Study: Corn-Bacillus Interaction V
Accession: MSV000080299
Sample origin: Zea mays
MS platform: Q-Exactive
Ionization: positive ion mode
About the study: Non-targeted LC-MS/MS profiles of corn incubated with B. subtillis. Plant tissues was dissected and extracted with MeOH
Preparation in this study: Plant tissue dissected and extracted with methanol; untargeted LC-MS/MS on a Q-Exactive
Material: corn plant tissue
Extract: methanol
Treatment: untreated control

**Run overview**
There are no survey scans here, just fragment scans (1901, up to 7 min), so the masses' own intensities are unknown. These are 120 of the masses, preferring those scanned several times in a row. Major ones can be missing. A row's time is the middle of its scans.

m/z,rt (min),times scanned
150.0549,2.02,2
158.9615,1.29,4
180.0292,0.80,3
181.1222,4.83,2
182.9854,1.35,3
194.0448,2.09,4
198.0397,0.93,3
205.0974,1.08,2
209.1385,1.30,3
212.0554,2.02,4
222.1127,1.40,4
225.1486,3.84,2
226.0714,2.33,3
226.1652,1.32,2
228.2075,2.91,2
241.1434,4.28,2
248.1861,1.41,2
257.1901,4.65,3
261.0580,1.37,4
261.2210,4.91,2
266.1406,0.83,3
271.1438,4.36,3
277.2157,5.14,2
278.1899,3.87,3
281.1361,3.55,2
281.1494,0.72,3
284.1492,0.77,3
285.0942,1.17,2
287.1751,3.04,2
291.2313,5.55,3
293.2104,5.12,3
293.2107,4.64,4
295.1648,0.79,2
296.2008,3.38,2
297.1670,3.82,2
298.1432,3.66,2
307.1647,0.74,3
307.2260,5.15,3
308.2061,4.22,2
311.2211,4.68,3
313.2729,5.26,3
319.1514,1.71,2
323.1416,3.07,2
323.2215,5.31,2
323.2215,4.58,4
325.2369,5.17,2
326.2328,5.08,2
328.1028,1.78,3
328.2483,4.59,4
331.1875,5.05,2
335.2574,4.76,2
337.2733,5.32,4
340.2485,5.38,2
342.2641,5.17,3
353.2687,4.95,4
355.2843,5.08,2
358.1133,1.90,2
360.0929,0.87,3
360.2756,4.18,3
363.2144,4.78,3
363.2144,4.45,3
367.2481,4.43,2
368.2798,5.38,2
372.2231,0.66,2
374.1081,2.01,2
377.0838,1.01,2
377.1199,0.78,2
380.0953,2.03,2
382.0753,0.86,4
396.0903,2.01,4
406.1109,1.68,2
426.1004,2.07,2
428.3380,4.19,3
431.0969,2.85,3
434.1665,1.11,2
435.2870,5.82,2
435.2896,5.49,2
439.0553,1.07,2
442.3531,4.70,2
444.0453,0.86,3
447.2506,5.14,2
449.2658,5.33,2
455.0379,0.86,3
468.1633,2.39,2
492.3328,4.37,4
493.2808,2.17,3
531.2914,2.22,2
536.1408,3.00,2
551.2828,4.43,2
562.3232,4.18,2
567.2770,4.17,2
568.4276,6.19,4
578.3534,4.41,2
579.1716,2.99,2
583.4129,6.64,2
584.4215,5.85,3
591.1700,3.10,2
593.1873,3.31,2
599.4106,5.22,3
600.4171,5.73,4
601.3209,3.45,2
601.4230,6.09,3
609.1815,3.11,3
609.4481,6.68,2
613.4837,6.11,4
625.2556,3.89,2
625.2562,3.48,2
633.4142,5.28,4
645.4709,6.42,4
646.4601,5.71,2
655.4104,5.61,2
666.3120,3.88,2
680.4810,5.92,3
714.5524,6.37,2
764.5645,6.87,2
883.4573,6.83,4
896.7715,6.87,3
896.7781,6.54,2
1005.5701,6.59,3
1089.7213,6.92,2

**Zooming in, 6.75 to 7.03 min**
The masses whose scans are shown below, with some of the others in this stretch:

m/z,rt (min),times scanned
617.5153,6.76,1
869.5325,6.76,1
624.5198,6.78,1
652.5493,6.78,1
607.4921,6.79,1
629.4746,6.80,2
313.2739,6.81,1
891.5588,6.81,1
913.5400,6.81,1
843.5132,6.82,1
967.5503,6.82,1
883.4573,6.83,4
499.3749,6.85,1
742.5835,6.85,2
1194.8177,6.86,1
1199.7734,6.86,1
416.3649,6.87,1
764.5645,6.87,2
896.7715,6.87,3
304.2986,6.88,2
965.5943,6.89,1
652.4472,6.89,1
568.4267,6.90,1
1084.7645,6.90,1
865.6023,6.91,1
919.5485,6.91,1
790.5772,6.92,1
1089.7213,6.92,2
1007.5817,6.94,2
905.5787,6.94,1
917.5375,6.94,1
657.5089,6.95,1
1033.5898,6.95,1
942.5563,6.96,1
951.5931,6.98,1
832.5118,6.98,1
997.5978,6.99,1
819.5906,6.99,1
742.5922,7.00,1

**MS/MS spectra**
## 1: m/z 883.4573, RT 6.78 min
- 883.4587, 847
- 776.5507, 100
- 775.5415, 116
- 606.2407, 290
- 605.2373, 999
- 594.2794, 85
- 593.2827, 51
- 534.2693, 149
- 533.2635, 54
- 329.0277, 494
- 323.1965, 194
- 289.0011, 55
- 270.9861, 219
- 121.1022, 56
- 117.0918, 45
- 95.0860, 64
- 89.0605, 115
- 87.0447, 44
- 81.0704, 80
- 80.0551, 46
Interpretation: Fragments with one fitting formula: 95.0860 C7H11+, 89.0605 C4H9O2+, 81.0704 C6H9+.

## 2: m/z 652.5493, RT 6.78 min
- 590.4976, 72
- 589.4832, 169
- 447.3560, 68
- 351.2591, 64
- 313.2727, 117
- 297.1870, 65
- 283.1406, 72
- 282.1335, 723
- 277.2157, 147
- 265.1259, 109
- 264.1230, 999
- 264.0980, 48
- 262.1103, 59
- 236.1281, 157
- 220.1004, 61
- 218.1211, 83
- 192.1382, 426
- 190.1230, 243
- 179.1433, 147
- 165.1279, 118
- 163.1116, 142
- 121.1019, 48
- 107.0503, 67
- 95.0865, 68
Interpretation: Best ion formula, uncertain: C39H74NO6+.

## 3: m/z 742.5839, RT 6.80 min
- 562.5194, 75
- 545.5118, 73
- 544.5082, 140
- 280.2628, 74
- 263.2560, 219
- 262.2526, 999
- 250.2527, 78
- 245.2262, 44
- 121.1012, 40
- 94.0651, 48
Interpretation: [M+H]+ of HexCer 36:2;O3, C42H79NO9.

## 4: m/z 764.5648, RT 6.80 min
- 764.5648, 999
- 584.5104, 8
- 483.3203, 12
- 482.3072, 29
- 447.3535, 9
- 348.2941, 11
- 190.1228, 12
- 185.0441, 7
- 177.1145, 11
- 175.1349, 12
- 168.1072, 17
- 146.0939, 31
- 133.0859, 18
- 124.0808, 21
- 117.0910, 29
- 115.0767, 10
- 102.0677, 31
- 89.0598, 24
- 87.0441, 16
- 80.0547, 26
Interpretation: Appears at about the same time as scan 3, and the two masses fit one molecule, C42H79NO9, as [M+H]+ there and [M+Na]+ here. Likely the lipid HexCer 36:2;O3 (C42H79NO9, [M+Na]+). A better scan would help confirm this.

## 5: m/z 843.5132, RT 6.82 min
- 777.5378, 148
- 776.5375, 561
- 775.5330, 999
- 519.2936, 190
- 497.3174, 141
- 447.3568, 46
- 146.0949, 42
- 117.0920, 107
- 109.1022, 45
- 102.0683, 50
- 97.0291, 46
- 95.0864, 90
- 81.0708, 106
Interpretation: Fragments with one fitting formula: 117.0920 C6H13O2+, 95.0864 C7H11+, 81.0708 C6H9+.

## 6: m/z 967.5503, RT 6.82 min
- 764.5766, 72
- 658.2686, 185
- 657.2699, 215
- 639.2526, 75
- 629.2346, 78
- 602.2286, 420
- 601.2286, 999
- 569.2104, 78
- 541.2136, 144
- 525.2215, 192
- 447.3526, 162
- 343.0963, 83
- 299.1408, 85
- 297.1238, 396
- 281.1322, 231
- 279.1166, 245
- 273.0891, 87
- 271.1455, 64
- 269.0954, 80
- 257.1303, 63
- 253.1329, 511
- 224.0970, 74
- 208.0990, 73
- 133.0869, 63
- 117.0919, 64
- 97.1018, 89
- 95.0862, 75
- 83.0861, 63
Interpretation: Fragments with one fitting formula: 133.0869 C6H13O3+, 117.0919 C6H13O2+, 97.1018 C7H13+, 95.0862 C7H11+, 83.0861 C6H11+.

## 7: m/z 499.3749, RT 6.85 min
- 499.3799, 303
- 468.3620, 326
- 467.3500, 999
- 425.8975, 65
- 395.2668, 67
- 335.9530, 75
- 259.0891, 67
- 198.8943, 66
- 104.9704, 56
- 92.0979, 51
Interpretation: Losses from the precursor: CH4O to 467.3500. Best ion formula, uncertain: C30H52NaO4+.

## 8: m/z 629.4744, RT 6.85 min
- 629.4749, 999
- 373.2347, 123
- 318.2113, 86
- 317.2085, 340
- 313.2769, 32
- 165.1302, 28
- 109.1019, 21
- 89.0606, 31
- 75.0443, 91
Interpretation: Best ion formula, uncertain: C37H66NaO6+.

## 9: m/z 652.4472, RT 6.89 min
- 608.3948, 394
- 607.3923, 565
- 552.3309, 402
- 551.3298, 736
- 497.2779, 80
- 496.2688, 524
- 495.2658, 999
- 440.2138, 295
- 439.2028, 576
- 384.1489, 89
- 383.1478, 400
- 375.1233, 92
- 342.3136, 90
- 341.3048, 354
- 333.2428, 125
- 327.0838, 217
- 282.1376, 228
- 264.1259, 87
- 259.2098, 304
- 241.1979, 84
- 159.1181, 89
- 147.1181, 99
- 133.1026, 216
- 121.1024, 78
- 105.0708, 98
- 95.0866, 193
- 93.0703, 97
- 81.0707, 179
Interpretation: Losses from the precursor: C2H7N to 607.3923. Fragments with one fitting formula: 105.0708 C8H9+, 93.0703 C7H9+, 81.0707 C6H9+.

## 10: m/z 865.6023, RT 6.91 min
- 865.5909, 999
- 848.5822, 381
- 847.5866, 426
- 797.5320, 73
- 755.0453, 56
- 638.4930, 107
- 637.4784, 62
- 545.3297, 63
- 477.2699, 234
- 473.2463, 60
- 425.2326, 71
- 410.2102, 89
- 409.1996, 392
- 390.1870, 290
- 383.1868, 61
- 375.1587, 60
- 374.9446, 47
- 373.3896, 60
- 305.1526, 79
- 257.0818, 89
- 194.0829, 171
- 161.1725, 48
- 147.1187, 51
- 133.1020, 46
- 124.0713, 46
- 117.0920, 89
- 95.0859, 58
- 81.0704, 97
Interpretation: Fragments with one fitting formula: 133.1020 C10H13+, 117.0920 C6H13O2+, 95.0859 C7H11+, 81.0704 C6H9+.

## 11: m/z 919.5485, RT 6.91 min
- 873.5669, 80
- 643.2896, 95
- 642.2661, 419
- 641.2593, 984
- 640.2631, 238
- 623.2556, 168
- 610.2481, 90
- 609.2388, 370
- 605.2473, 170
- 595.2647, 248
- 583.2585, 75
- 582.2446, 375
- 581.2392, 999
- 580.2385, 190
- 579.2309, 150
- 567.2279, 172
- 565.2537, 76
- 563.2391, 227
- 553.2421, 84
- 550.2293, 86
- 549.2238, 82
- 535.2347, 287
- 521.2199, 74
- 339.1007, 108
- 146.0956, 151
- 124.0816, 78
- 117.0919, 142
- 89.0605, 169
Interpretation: Fragments with one fitting formula: 146.0956 C10H12N+, 117.0919 C6H13O2+, 89.0605 C4H9O2+. Possible markers: 89.0605 (polyethylene glycol unit).

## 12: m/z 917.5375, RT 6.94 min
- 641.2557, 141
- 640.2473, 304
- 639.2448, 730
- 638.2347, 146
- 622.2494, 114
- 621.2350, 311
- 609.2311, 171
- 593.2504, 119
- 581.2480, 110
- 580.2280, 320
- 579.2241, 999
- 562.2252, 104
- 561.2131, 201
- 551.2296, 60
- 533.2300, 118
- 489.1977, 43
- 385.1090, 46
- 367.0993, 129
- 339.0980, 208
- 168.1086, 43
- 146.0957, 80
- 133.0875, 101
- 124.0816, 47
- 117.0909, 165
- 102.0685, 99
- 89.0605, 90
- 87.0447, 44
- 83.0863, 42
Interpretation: Fragments with one fitting formula: 146.0957 C10H12N+, 89.0605 C4H9O2+.

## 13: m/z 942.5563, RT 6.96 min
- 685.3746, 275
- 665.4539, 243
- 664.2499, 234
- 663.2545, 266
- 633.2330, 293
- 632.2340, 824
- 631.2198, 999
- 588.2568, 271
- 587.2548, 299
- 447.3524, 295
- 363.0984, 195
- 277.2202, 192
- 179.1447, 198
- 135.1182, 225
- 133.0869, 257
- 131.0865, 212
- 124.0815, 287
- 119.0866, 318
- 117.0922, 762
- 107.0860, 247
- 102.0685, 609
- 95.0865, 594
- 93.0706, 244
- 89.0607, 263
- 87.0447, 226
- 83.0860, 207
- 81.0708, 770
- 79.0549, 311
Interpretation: Best ion formula, uncertain: C45H85NO17P+.

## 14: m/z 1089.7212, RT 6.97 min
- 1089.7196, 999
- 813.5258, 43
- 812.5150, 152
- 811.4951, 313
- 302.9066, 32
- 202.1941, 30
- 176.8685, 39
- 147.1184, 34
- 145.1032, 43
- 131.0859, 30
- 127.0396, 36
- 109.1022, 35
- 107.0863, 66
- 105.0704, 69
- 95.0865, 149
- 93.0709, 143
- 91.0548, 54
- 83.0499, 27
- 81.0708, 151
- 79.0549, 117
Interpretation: Fragments with one fitting formula: 105.0704 C8H9+, 95.0865 C7H11+, 93.0709 C7H9+, 81.0708 C6H9+, 79.0549 C6H7+.

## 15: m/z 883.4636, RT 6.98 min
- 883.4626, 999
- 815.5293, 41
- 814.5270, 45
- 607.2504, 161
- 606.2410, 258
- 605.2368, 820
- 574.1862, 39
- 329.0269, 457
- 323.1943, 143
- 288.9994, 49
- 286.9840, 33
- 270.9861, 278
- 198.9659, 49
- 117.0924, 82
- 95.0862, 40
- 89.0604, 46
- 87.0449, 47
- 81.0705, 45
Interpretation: Fragments with one fitting formula: 89.0604 C4H9O2+, 87.0449 C4H7O2+, 81.0705 C6H9+.

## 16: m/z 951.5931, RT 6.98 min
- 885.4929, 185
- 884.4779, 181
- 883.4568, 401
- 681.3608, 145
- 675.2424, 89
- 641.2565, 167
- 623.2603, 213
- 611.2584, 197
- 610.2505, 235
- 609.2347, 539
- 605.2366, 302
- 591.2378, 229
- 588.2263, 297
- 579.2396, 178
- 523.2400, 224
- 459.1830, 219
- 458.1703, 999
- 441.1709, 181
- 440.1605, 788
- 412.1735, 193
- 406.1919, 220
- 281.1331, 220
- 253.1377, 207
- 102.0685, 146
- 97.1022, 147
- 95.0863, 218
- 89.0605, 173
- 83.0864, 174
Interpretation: Fragments with one fitting formula: 97.1022 C7H13+, 95.0863 C7H11+, 89.0605 C4H9O2+, 83.0864 C6H11+. Possible markers: 89.0605 (polyethylene glycol unit).

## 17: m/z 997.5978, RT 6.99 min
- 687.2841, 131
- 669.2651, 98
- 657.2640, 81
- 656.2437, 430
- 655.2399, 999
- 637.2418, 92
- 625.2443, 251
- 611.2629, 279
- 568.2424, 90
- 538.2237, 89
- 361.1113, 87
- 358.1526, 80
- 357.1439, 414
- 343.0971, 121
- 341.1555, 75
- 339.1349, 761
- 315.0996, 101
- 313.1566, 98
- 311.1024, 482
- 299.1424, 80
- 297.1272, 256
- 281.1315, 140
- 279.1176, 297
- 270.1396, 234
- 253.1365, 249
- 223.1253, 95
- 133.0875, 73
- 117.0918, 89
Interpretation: Fragments with one fitting formula: 117.0918 C6H13O2+.

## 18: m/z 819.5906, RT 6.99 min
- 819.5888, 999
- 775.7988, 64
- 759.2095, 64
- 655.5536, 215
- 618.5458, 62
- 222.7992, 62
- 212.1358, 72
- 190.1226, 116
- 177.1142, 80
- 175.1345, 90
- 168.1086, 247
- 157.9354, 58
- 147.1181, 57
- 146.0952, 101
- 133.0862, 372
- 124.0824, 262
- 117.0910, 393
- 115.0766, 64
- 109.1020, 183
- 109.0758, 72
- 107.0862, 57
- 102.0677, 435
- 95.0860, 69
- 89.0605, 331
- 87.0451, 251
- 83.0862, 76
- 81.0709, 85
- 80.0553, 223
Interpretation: Fragments with one fitting formula: 133.0862 C6H13O3+, 109.1020 C8H13+, 89.0605 C4H9O2+, 87.0451 C4H7O2+, 81.0709 C6H9+. Possible markers: 133.0862 (polyethylene glycol unit), 89.0605 (polyethylene glycol unit).

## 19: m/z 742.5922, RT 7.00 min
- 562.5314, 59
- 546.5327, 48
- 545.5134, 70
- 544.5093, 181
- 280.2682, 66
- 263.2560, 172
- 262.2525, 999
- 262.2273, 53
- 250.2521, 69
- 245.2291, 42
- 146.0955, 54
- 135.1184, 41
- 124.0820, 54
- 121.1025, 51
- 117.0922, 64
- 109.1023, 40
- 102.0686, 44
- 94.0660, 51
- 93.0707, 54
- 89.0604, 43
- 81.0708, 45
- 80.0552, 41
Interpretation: Fragments with one fitting formula: 94.0660 C6H8N+, 93.0707 C7H9+.

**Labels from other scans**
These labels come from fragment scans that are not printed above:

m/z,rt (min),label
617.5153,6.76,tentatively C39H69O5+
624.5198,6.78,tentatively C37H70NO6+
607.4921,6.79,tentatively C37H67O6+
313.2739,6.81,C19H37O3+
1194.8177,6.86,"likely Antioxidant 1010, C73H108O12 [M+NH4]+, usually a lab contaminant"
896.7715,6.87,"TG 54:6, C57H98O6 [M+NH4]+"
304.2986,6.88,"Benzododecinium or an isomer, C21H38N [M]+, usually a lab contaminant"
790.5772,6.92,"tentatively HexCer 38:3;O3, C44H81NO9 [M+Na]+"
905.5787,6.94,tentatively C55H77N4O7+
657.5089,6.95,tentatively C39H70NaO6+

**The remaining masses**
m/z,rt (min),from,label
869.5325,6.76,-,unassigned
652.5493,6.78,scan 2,tentatively C39H74NO6+
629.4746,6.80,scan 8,tentatively C37H66NaO6+
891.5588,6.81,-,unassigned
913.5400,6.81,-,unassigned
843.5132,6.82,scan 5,unassigned
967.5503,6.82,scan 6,unassigned
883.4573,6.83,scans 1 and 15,unassigned
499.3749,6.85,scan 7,tentatively C30H52NaO4+
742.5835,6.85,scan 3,"HexCer 36:2;O3, C42H79NO9 [M+H]+"
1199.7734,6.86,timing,"probably [M+Na]+ of the molecule that gives 1194.8177 (likely Antioxidant 1010), usually a lab contaminant"
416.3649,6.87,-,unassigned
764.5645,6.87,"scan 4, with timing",probably [M+Na]+ of the molecule that gives 742.5835 (HexCer 36:2;O3)
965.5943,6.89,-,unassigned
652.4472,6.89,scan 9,unassigned
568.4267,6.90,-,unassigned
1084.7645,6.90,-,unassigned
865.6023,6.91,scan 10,unassigned
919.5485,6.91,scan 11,unassigned
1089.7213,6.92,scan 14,unassigned
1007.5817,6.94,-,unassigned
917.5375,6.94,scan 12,unassigned
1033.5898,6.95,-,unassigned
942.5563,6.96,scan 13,tentatively C45H85NO17P+
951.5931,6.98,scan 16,unassigned
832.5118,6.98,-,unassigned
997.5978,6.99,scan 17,unassigned
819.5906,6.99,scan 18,unassigned
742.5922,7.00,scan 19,unassigned

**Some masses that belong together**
- At 6.85 min, 2 masses probably come from one molecule, HexCer 36:2;O3 (C42H79NO9): 742.5835 [M+H]+ and 764.5645 [M+Na]+.
- At 6.86 min, 2 masses probably come from one molecule, likely Antioxidant 1010 (C73H108O12), usually a lab contaminant: 1194.8177 [M+NH4]+ and 1199.7734 [M+Na]+.